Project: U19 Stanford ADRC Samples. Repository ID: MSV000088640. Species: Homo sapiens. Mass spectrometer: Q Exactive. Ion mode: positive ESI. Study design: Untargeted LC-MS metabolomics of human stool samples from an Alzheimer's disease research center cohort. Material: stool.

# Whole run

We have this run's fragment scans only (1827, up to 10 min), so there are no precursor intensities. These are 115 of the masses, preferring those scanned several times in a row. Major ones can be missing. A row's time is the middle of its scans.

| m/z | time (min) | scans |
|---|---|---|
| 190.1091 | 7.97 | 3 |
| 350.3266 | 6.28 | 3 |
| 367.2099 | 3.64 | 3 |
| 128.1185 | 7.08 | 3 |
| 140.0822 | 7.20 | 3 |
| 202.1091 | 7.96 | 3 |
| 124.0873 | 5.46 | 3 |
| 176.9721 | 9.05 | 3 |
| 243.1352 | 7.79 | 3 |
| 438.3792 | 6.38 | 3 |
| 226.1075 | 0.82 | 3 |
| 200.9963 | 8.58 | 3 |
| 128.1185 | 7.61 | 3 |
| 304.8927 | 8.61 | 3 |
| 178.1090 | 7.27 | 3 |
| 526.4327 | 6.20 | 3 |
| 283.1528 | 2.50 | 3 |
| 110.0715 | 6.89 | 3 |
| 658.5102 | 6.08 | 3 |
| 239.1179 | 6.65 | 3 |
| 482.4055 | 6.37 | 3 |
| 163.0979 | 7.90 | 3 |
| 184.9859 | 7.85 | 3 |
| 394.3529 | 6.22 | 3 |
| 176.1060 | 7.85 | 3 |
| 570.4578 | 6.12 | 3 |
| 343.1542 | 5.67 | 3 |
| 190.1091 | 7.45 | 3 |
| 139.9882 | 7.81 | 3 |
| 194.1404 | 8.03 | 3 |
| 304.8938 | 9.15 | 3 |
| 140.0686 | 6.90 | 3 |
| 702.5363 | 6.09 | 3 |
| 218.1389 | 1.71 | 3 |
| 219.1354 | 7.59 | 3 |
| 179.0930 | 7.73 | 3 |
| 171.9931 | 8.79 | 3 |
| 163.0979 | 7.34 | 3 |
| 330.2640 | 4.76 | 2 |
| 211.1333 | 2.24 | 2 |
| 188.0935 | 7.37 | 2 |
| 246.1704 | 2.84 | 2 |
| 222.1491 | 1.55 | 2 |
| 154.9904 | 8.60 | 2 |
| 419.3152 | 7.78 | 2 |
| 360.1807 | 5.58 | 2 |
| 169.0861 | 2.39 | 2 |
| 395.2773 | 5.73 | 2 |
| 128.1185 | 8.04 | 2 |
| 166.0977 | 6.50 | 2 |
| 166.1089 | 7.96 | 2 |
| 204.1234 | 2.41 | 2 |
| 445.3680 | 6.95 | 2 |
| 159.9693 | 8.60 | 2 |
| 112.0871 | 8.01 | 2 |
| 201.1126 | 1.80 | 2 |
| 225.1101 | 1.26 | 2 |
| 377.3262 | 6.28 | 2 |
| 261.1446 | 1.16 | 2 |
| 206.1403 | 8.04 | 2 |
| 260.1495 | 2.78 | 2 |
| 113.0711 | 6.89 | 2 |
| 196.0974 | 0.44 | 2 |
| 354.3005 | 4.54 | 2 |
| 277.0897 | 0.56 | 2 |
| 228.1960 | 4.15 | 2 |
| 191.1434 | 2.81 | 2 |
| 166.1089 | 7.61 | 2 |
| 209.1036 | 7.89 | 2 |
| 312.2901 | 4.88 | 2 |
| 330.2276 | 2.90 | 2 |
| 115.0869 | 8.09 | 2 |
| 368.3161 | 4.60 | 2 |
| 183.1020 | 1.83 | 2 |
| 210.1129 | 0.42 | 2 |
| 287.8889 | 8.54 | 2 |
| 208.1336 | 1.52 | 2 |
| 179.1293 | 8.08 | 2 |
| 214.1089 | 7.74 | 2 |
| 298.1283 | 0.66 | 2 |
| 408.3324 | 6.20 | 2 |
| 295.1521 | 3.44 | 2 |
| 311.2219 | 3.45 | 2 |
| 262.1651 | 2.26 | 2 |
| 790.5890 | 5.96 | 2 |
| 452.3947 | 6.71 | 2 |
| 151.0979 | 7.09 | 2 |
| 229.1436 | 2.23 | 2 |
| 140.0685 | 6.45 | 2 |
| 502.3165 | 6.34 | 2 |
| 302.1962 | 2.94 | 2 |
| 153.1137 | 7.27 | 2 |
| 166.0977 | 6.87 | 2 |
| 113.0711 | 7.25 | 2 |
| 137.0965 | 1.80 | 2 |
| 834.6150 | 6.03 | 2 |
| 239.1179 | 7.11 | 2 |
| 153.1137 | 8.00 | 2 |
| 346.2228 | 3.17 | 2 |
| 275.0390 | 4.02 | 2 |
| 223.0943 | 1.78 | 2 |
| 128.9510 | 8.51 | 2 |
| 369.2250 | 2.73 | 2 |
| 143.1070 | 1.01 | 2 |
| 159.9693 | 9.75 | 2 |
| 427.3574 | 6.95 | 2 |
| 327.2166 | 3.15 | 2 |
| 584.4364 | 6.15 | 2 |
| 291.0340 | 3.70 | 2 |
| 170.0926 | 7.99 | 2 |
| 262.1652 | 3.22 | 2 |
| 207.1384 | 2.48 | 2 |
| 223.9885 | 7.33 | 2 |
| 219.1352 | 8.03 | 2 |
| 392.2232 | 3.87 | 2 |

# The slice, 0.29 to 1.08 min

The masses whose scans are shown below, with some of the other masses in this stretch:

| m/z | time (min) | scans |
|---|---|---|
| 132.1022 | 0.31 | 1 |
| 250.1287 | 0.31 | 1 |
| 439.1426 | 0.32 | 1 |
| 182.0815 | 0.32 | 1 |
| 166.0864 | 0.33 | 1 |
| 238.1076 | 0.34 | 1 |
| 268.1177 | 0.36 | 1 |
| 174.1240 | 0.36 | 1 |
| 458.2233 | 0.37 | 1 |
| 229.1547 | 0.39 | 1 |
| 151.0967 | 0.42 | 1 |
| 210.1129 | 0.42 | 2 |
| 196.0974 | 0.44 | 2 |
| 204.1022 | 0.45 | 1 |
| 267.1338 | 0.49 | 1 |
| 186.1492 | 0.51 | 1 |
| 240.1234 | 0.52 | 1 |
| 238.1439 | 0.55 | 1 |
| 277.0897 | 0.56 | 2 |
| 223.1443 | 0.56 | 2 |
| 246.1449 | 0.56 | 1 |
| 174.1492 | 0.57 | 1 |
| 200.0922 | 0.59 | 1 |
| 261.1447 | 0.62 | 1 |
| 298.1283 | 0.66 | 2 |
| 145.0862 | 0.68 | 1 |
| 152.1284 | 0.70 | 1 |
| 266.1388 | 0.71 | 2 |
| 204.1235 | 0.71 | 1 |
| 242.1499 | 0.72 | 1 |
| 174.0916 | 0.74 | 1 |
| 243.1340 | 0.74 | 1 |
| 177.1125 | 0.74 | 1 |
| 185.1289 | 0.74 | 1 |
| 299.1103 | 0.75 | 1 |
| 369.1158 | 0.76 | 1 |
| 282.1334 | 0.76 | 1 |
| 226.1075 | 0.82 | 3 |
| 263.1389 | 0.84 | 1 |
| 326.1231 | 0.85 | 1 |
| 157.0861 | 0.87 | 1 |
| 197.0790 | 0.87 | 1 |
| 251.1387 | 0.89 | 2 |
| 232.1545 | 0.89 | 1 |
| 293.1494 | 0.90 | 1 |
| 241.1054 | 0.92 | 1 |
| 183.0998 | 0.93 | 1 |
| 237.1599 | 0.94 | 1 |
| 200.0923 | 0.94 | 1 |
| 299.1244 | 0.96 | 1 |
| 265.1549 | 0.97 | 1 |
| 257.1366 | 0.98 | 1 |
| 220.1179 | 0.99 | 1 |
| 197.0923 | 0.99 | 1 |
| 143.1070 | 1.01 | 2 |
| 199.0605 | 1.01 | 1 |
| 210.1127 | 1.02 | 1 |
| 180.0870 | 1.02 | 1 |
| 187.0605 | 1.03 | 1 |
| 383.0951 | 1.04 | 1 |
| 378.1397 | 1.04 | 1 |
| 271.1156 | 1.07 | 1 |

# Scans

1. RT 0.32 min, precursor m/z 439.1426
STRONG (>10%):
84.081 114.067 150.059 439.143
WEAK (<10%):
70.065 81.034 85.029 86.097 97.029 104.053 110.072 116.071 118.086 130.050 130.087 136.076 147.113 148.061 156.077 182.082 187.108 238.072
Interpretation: Small ions: 156.077 C6H10N3O2+, 147.113 C6H15N2O2+, 136.076 C8H10NO+, 130.087 C6H12NO2+, 130.050 C5H8NO3+, 118.086 C5H12NO2+, 116.071 C5H10NO2+, 114.067 C4H8N3O+, 110.072 C5H8N3+, 97.029 C5H5O2+, 86.097 C5H12N+, 85.029 C4H5O2+, 84.081 C5H10N+, 81.034 C5H5O+, 70.065 C4H8N+. Often a marker: 136.076 (tyrosine immonium), 110.072 (histidine immonium), 86.097 (leucine or isoleucine immonium); isomers are possible. No formula scored well. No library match.

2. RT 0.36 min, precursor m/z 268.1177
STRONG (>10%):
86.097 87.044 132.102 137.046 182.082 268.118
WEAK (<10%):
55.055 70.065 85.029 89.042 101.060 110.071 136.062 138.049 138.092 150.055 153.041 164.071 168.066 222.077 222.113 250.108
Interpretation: Small ions: 168.066 C8H10NO3+, 137.046 C5H5N4O+, 136.062 C5H6N5+, 132.102 C6H14NO2+, 101.060 C5H9O2+, 87.044 C4H7O2+, 86.097 C5H12N+. Often a marker: 86.097 (leucine or isoleucine immonium); isomers are possible. No formula scored well. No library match.

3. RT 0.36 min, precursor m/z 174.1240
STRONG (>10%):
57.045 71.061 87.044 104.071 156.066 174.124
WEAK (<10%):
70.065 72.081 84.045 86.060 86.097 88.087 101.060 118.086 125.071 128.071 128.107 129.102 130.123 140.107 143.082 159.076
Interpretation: C7H16N3O2+; most likely C7H15N3O2 as [M+H]+. No structure assigned. (p = 0.89). Likely class: Carboxylic acids and derivatives.
Possible structures for C7H15N3O2 [M+H]+ (probability): CN=C(NC)NCCCC(=O)O (in silico): 0.12; other: 0.88
Peaks: 57.045 C2H5N2+; 70.065 C4H8N+; 71.061 C3H7N2+; 72.081 C4H10N+; 84.045 C4H6NO+ loss of C3H10N2O; 86.060 C4H8NO+ loss of C3H8N2O; 86.097 C5H12N+ loss of C2H4N2O2; 87.044 C4H7O2+ loss of C3H9N3; 88.087 C3H10N3+ loss of C4H6O2; 101.060 C5H9O2+ loss of C2H7N3; 104.071 C4H10NO2+ loss of C3H6N2; 118.086 C5H12NO2+ loss of C2H4N2; 125.071 C6H9N2O+; 128.071 C6H10NO2+ loss of CH6N2; 129.102 C6H13N2O+ loss of CH3NO; 143.082 C6H11N2O2+ loss of CH5N; 174.124 C7H16N3O2+ precursor

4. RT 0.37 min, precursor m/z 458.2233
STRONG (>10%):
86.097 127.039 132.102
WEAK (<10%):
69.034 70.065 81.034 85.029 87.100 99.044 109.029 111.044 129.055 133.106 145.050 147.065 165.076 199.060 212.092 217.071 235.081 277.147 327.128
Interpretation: Ranked ion formulas (unconfirmed): C18H36NO12+ 0.82. If C18H36NO12+: fragments: 129.055 C6H9O3+, 127.039 C6H7O3+. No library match.

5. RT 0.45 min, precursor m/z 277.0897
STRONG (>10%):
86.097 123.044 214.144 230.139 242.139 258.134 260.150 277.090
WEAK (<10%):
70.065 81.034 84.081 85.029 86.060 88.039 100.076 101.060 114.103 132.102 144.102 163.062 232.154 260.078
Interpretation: Small ions: 123.044 C7H7O2+, 114.103 C5H12N3+, 101.060 C5H9O2+, 100.076 C5H10NO+, 88.039 C3H6NO2+, 86.097 C5H12N+, 86.060 C4H8NO+, 85.029 C4H5O2+, 84.081 C5H10N+, 81.034 C5H5O+, 70.065 C4H8N+. Often a marker: 86.097 (leucine or isoleucine immonium), 84.081 (lysine or pipecolate immonium); isomers are possible. No formula scored well. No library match.

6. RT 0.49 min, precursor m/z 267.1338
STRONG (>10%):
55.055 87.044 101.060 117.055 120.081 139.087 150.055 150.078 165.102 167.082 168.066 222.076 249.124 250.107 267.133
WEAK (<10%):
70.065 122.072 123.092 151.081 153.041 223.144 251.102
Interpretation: Best ion formula, uncertain: C13H19N2O4+. (p = 0.56).
Peaks: 55.055 C4H7+; 70.065 C4H8N+; 87.044 C4H7O2+; 101.060 C5H9O2+; 117.055 C5H9O3+; 120.081 C8H10N+; 123.092 C7H11N2+; 139.087 C7H11N2O+; 150.055 C8H8NO2+; 165.102 C9H13N2O+; 167.082 C8H11N2O2+; 168.066 C8H10NO3+ loss of C5H9NO; 222.076 C11H12NO4+ loss of C2H7N; 223.144 C12H19N2O2+ loss of CO2; 249.124 C13H17N2O3+ loss of H2O; 250.107 C13H16NO4+ loss of NH3; 267.133 C13H19N2O4+ precursor

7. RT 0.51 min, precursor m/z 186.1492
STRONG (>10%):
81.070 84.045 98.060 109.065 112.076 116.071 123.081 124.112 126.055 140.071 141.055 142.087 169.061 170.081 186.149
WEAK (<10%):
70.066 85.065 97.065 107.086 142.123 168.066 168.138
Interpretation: Best ion formula, uncertain: C10H20NO2+. (p = 0.88).
Possible structures (probability): Atagabalin, CC1CC(CN)(CC(=O)O)CC1C as [M+H]+: 0.24; Massoia lactone, CCCCCC1CC=CC(=O)O1 as [M+NH4]+: 0.04; other: 0.72
Peaks: 70.066 C4H8N+; 81.070 C6H9+; 84.045 C4H6NO+; 85.065 C5H9O+; 97.065 C6H9O+ loss of C4H11NO; 98.060 C5H8NO+ loss of C5H12O; 107.086 C8H11+; 109.065 C7H9O+; 112.076 C6H10NO+ loss of C4H10O; 116.071 C5H10NO2+ loss of C5H10; 123.081 C8H11O+; 124.112 C8H14N+ loss of C2H6O2; 142.087 C7H12NO2+ loss of C3H8; 142.123 C8H16NO+ loss of C2H4O; 168.138 C10H18NO+ loss of H2O; 186.149 C10H20NO2+ precursor

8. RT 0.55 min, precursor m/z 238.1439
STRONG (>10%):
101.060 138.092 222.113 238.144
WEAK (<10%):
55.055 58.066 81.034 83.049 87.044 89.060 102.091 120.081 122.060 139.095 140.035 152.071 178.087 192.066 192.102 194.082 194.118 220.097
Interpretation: C13H20NO3+; most likely C13H19NO3 as [M+H]+. No structure assigned. (p = 0.74).
Peaks: 55.055 C4H7+; 58.066 C3H8N+; 81.034 C5H5O+; 83.049 C5H7O+; 87.044 C4H7O2+; 101.060 C5H9O2+; 102.091 C5H12NO+; 120.081 C8H10N+; 122.060 C7H8NO+; 138.092 C8H12NO+; 140.035 C6H6NO3+ loss of C7H14; 152.071 C8H10NO2+ loss of C5H10O; 178.087 C10H12NO2+ loss of C3H8O; 192.102 C11H14NO2+ loss of C2H6O; 194.082 C10H12NO3+ loss of C3H8; 194.118 C11H16NO2+ loss of C2H4O; 222.113 C12H16NO3+ loss of CH4; 238.144 C13H20NO3+ precursor

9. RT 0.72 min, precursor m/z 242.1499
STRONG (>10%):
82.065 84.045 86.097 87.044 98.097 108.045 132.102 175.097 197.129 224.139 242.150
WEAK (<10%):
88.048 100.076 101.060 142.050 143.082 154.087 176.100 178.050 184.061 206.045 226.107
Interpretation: Composition C11H20N3O3+; not identified further. A better scan would help confirm this. (p = 0.91).
Peaks: 82.065 C5H8N+; 84.045 C4H6NO+; 86.097 C5H12N+; 87.044 C4H7O2+; 98.097 C6H12N+; 100.076 C5H10NO+; 101.060 C5H9O2+; 108.045 C6H6NO+; 132.102 C6H14NO2+; 142.050 C6H8NO3+; 143.082 C6H11N2O2+ loss of C5H9NO; 154.087 C8H12NO2+ loss of C3H8N2O; 197.129 C10H17N2O2+ loss of CH3NO; 224.139 C11H18N3O2+ loss of H2O; 242.150 C11H20N3O3+ precursor

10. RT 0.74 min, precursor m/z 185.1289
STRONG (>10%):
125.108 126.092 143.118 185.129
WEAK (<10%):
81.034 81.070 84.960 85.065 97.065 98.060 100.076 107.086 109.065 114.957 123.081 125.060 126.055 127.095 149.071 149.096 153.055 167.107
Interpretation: C9H17N2O2+; most likely C9H16N2O2 as [M+H]+. No structure assigned. (p = 0.88).
Possible structures for C9H16N2O2 [M+H]+ (probability): N-[3-(2-oxopyrrolidin-1-yl)propyl]acetamide, CC(=O)NCCCN1CCCC1=O: 0.27; N-(4-acetamidobutyl)prop-2-enamide, C=CC(=O)NCCCCNC(C)=O (in silico): 0.04; other: 0.69
Peaks: 85.065 C5H9O+; 98.060 C5H8NO+ loss of C4H9NO; 100.076 C5H10NO+ loss of C4H7NO; 107.086 C8H11+ loss of CH6N2O2; 109.065 C7H9O+ loss of C2H8N2O; 125.108 C7H13N2+ loss of C2H4O2; 126.092 C7H12NO+ loss of C2H5NO; 143.118 C7H15N2O+ loss of C2H2O; 185.129 C9H17N2O2+ precursor

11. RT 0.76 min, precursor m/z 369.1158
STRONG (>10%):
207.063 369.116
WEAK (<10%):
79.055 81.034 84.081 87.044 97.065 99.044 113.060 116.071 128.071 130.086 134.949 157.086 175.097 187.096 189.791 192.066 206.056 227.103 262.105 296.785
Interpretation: Losses from the precursor: C6H10O5 to 207.063. Small ions: 157.086 C8H13O3+, 130.086 C6H12NO2+, 128.071 C6H10NO2+, 116.071 C5H10NO2+, 113.060 C6H9O2+, 99.044 C5H7O2+, 97.065 C6H9O+, 87.044 C4H7O2+, 84.081 C5H10N+, 81.034 C5H5O+, 79.055 C6H7+. Often a marker: 84.081 (lysine or pipecolate immonium); isomers are possible. No formula scored well. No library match.

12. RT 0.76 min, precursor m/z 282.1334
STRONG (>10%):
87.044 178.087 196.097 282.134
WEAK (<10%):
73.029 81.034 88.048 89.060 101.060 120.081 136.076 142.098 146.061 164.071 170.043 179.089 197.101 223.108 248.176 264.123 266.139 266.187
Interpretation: [M+H]+ of C14H19NO5; best candidate, uncertain: Sanfetrinem, COC1CCCC2C1=C(C(=O)O)N1C(=O)C(C(C)O)C21. (p = 0.52).
Possible structures for C14H19NO5 [M+H]+ (probability): Sanfetrinem, COC1CCCC2C1=C(C(=O)O)N1C(=O)C(C(C)O)C21: 0.52; COC1CCC2C(=C(C(=O)O)N3C(=O)C(C(C)O)C23)C1: 0.08; other: 0.40
Peaks: 87.044 C4H7O2+; 146.061 C9H8NO+; 164.071 C9H10NO2+; 178.087 C10H12NO2+; 196.097 C10H14NO3+ loss of C4H6O2; 282.134 C14H20NO5+ precursor

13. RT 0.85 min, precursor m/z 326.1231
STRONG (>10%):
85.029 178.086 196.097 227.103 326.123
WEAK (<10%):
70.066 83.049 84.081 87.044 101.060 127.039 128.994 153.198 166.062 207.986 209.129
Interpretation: Small ions: 127.039 C6H7O3+, 101.060 C5H9O2+, 87.044 C4H7O2+, 85.029 C4H5O2+, 84.081 C5H10N+, 83.049 C5H7O+, 70.066 C4H8N+. Often a marker: 70.066 (proline immonium); isomers are possible. No formula scored well. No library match.

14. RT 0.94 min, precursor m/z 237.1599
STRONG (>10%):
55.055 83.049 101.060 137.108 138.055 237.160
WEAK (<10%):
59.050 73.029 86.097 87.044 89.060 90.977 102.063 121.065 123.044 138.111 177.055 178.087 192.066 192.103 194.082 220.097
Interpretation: Composition C13H21N2O2+; not identified further. (p = 0.99).
Peaks: 55.055 C4H7+; 59.050 C3H7O+; 83.049 C5H7O+; 87.044 C4H7O2+; 101.060 C5H9O2+; 121.065 C8H9O+; 137.108 C8H13N2+; 138.055 C7H8NO2+ loss of C6H13N; 237.160 C13H21N2O2+ precursor

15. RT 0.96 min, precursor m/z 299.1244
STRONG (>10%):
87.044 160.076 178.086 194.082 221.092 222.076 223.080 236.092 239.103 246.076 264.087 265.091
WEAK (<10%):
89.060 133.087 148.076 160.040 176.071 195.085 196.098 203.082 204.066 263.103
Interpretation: Best ion formula, uncertain: C13H19N2O6+. (p = 0.74).
Possible structures for C13H15NO6 [M+NH4]+ (probability): O=C(O)CCc1cc(O)c2n(c1=O)C(C(=O)O)CCC2: 0.16; other: 0.84
Peaks: 87.044 C4H7O2+; 89.060 C4H9O2+; 133.087 C6H13O3+; 148.076 C9H10NO+; 160.040 C9H6NO2+; 160.076 C10H10NO+; 176.071 C10H10NO2+; 178.086 C10H12NO2+; 194.082 C10H12NO3+; 196.098 C10H14NO3+; 203.082 C11H11N2O2+; 204.066 C11H10NO3+; 221.092 C11H13N2O3+ loss of C2H6O3; 222.076 C11H12NO4+ loss of C2H7NO2; 236.092 C12H14NO4+ loss of CH5NO2; 239.103 C11H15N2O4+ loss of C2H4O2; 246.076 C13H12NO4+ loss of 2 H2O + NH3; 263.103 C13H15N2O4+ loss of 2 H2O; 264.087 C13H14NO5+ loss of H2O + NH3

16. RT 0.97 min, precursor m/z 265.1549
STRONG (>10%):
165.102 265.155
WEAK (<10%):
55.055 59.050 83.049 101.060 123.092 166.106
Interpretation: Composition C14H21N2O3+; not identified further. (p = 0.99).
Peaks: 55.055 C4H7+; 83.049 C5H7O+; 101.060 C5H9O2+; 123.092 C7H11N2+; 165.102 C9H13N2O+; 265.155 C14H21N2O3+ precursor

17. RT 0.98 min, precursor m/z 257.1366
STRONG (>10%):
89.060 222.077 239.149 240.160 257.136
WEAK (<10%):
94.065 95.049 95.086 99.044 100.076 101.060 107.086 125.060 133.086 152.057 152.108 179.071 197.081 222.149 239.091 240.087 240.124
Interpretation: Small ions: 152.108 C9H14NO+, 133.086 C6H13O3+, 107.086 C8H11+, 101.060 C5H9O2+, 100.076 C5H10NO+, 99.044 C5H7O2+, 95.086 C7H11+, 95.049 C6H7O+, 94.065 C6H8N+, 89.060 C4H9O2+. Often a marker: 133.086 (polyethylene glycol unit), 89.060 (polyethylene glycol unit); isomers are possible. No formula scored well. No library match.

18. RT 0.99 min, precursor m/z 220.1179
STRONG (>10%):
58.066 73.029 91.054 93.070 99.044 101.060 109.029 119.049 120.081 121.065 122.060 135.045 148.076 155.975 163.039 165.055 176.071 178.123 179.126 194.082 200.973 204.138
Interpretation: C9H18NO5+; most likely C9H17NO5 as [M+H]+. No structure assigned. A better scan would help confirm this. (p = 0.72).
Peaks: 58.066 C3H8N+; 73.029 C3H5O2+; 91.054 C7H7+; 93.070 C7H9+; 99.044 C5H7O2+; 101.060 C5H9O2+; 109.029 C6H5O2+; 119.049 C8H7O+; 120.081 C8H10N+; 121.065 C8H9O+; 122.060 C7H8NO+; 135.045 C8H7O2+; 148.076 C9H10NO+

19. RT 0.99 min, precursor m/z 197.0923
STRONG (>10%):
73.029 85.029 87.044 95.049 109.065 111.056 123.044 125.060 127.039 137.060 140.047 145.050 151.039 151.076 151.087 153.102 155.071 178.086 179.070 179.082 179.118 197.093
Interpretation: Formula only (level 4): C9H12N2O3, [M+H]+.
Peaks: 73.029 C3H5O2+; 85.029 C4H5O2+; 87.044 C4H7O2+; 95.049 C6H7O+; 109.065 C7H9O+ loss of C2H4N2O2; 111.056 C5H7N2O+ loss of C4H6O2; 123.044 C7H7O2+ loss of C2H6N2O; 125.060 C7H9O2+ loss of C2H4N2O; 127.039 C6H7O3+ loss of C3H6N2; 137.060 C8H9O2+ loss of CH4N2O; 140.047 C7H8O3+•; 151.039 C8H7O3+ loss of CH6N2; 151.087 C8H11N2O+ loss of CH2O2; 153.102 C8H13N2O+ loss of CO2; 155.071 C8H11O3+ loss of CH2N2; 179.082 C9H11N2O2+ loss of H2O; 197.093 C9H13N2O3+ precursor

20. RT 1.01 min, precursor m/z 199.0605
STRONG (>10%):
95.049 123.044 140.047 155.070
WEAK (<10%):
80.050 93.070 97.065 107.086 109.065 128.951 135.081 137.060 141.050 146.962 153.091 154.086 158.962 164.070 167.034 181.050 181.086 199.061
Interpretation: [M+H]+ of C9H10O5. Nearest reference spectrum Syringic acid, COc1cc(C(=O)O)cc(OC)c1O; the fit is partial, so an isomer is as likely. Belongs to Benzenoids > Benzene and substituted derivatives.
Peaks: 95.049 C6H7O+; 123.044 C7H7O2+ loss of C2H4O3; 140.047 C7H8O3+•; 155.070 C8H11O3+ loss of CO2; 167.034 C8H7O4+ loss of CH4O; 181.050 C9H9O4+ loss of H2O; 199.061 C9H11O5+ precursor

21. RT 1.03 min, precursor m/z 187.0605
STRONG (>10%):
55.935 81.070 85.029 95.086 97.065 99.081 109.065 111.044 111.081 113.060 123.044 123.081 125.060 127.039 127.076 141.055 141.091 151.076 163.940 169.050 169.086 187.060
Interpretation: Formula only (level 4): C8H10O5, [M+H]+.
Peaks: 81.070 C6H9+; 85.029 C4H5O2+; 97.065 C6H9O+ loss of C2H2O4; 99.081 C6H11O+ loss of C2O4; 109.065 C7H9O+ loss of CH2O4; 111.044 C6H7O2+ loss of C2H4O3; 113.060 C6H9O2+ loss of C2H2O3; 123.044 C7H7O2+ loss of CH2O2 + H2O; 125.060 C7H9O2+ loss of CH2O3; 127.039 C6H7O3+ loss of C2H4O2; 141.055 C7H9O3+ loss of CH2O2; 169.050 C8H9O4+ loss of H2O; 187.060 C8H11O5+ precursor

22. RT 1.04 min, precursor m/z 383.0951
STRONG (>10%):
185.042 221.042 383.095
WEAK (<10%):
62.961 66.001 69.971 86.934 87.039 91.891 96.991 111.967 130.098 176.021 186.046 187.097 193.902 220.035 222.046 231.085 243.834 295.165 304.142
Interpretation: C15H20NaO10+; most likely C15H20O10 as [M+Na]+. No structure assigned. (p = 0.96).
Possible structures for C15H20O10 [M+Na]+ (probability): Glucosyringic acid, COc1cc(C(=O)O)cc(OC)c1OC1OC(CO)C(O)C(O)C1O: 0.14; Benzoic acid + 1O, 2MeO, O-Hex, COc1cc(C(=O)OC2OC(CO)C(O)C(O)C2O)cc(OC)c1O: 0.08; COc1cc(C(=O)OC2OC(CO)C(O)C(O)C2O)cc(O)c1OC: 0.03; other: 0.75
Peaks: 185.042 C6H10NaO5+; 221.042 C9H10NaO5+; 383.095 C15H20NaO10+ precursor

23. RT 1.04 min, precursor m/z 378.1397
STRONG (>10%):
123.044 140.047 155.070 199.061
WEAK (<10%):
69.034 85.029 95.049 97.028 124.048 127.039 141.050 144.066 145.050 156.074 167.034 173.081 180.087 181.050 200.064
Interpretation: Appears at about the same time as scan 22, and the two masses fit one molecule, C15H20O10, as [M+Na]+ there and [M+NH4]+ here. Glucosyringic acid, COc1cc(C(=O)O)cc(OC)c1OC1OC(CO)C(O)C(O)C1O or a close isomer (C15H20O10, [M+NH4]+). (p = 0.94). Likely class: Tannins.
Possible structures for C15H20O10 [M+NH4]+ (probability): Glucosyringic acid, COc1cc(C(=O)O)cc(OC)c1OC1OC(CO)C(O)C(O)C1O: 0.40; Benzoic acid + 1O, 2MeO, O-Hex, COc1cc(C(=O)OC2OC(CO)C(O)C(O)C2O)cc(OC)c1O: 0.12; other: 0.48
Peaks: 85.029 C4H5O2+; 95.049 C6H7O+; 123.044 C7H7O2+; 140.047 C7H8O3+•; 145.050 C6H9O4+; 155.070 C8H11O3+; 180.087 C6H14NO5+; 181.050 C9H9O4+; 199.061 C9H11O5+

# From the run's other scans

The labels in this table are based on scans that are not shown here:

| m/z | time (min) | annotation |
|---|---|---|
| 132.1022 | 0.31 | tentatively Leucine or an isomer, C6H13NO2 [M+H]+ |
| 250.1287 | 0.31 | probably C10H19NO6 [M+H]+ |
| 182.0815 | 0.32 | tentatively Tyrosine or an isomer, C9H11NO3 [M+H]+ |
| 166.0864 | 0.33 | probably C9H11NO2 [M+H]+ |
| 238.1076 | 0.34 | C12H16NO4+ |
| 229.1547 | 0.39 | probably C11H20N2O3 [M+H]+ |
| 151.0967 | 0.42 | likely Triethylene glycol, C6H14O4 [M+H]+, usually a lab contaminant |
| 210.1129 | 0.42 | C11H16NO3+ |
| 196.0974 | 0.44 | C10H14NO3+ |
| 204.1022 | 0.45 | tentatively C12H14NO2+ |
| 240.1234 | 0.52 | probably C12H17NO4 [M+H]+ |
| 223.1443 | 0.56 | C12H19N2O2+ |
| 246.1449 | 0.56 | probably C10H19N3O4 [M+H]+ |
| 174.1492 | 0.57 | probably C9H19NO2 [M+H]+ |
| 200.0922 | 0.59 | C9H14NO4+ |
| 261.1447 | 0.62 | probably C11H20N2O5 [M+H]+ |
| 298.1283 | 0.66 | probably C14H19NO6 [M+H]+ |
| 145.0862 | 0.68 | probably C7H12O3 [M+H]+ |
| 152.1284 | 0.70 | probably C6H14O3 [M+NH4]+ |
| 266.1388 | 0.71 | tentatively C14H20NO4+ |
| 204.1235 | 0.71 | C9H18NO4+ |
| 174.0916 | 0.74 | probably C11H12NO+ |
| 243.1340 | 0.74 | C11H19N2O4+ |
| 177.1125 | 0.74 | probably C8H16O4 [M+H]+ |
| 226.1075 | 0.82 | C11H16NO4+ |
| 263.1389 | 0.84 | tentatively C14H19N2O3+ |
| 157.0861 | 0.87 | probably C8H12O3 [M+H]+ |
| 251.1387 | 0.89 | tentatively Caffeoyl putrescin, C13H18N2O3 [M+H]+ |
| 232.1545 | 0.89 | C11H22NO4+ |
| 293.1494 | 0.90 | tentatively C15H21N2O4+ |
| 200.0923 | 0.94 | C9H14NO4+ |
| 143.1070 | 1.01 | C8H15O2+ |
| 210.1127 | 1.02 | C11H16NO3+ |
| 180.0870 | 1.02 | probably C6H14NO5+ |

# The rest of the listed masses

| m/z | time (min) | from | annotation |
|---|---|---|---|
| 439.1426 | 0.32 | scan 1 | no label |
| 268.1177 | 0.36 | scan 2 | no label |
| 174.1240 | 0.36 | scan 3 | probably C7H15N3O2 [M+H]+ |
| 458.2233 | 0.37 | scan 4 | no label |
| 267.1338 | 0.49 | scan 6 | tentatively C13H19N2O4+ |
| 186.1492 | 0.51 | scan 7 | tentatively C10H20NO2+ |
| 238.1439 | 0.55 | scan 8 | probably C13H19NO3 [M+H]+ |
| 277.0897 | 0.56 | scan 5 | no label |
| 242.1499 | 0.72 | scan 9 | probably C11H20N3O3+ |
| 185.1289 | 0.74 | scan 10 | probably C9H16N2O2 [M+H]+ |
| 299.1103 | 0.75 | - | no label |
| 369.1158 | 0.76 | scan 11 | no label |
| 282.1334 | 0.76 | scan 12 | tentatively Sanfetrinem, C14H19NO5 [M+H]+ |
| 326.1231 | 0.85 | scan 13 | no label |
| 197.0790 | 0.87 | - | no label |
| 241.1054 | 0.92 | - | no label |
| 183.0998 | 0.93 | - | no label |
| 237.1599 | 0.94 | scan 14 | C13H21N2O2+ |
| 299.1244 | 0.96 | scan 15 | tentatively C13H19N2O6+ |
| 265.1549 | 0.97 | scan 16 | C14H21N2O3+ |
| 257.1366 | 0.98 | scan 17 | no label |
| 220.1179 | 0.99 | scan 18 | probably C9H17NO5 [M+H]+ |
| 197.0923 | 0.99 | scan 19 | probably C9H12N2O3 [M+H]+ |
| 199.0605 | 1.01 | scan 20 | tentatively Syringic acid or an isomer, C9H10O5 [M+H]+ |
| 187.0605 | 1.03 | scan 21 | probably C8H10O5 [M+H]+ |
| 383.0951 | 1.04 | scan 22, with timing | probably [M+Na]+ of the molecule that gives 378.1397 (Glucosyringic acid or an isomer) |
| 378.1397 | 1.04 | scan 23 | Glucosyringic acid or an isomer, C15H20O10 [M+NH4]+ |
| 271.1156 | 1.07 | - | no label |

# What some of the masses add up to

- At 1.04 min, 2 masses probably come from one molecule, Glucosyringic acid or an isomer (C15H20O10): 378.1397 [M+NH4]+ and 383.0951 [M+Na]+.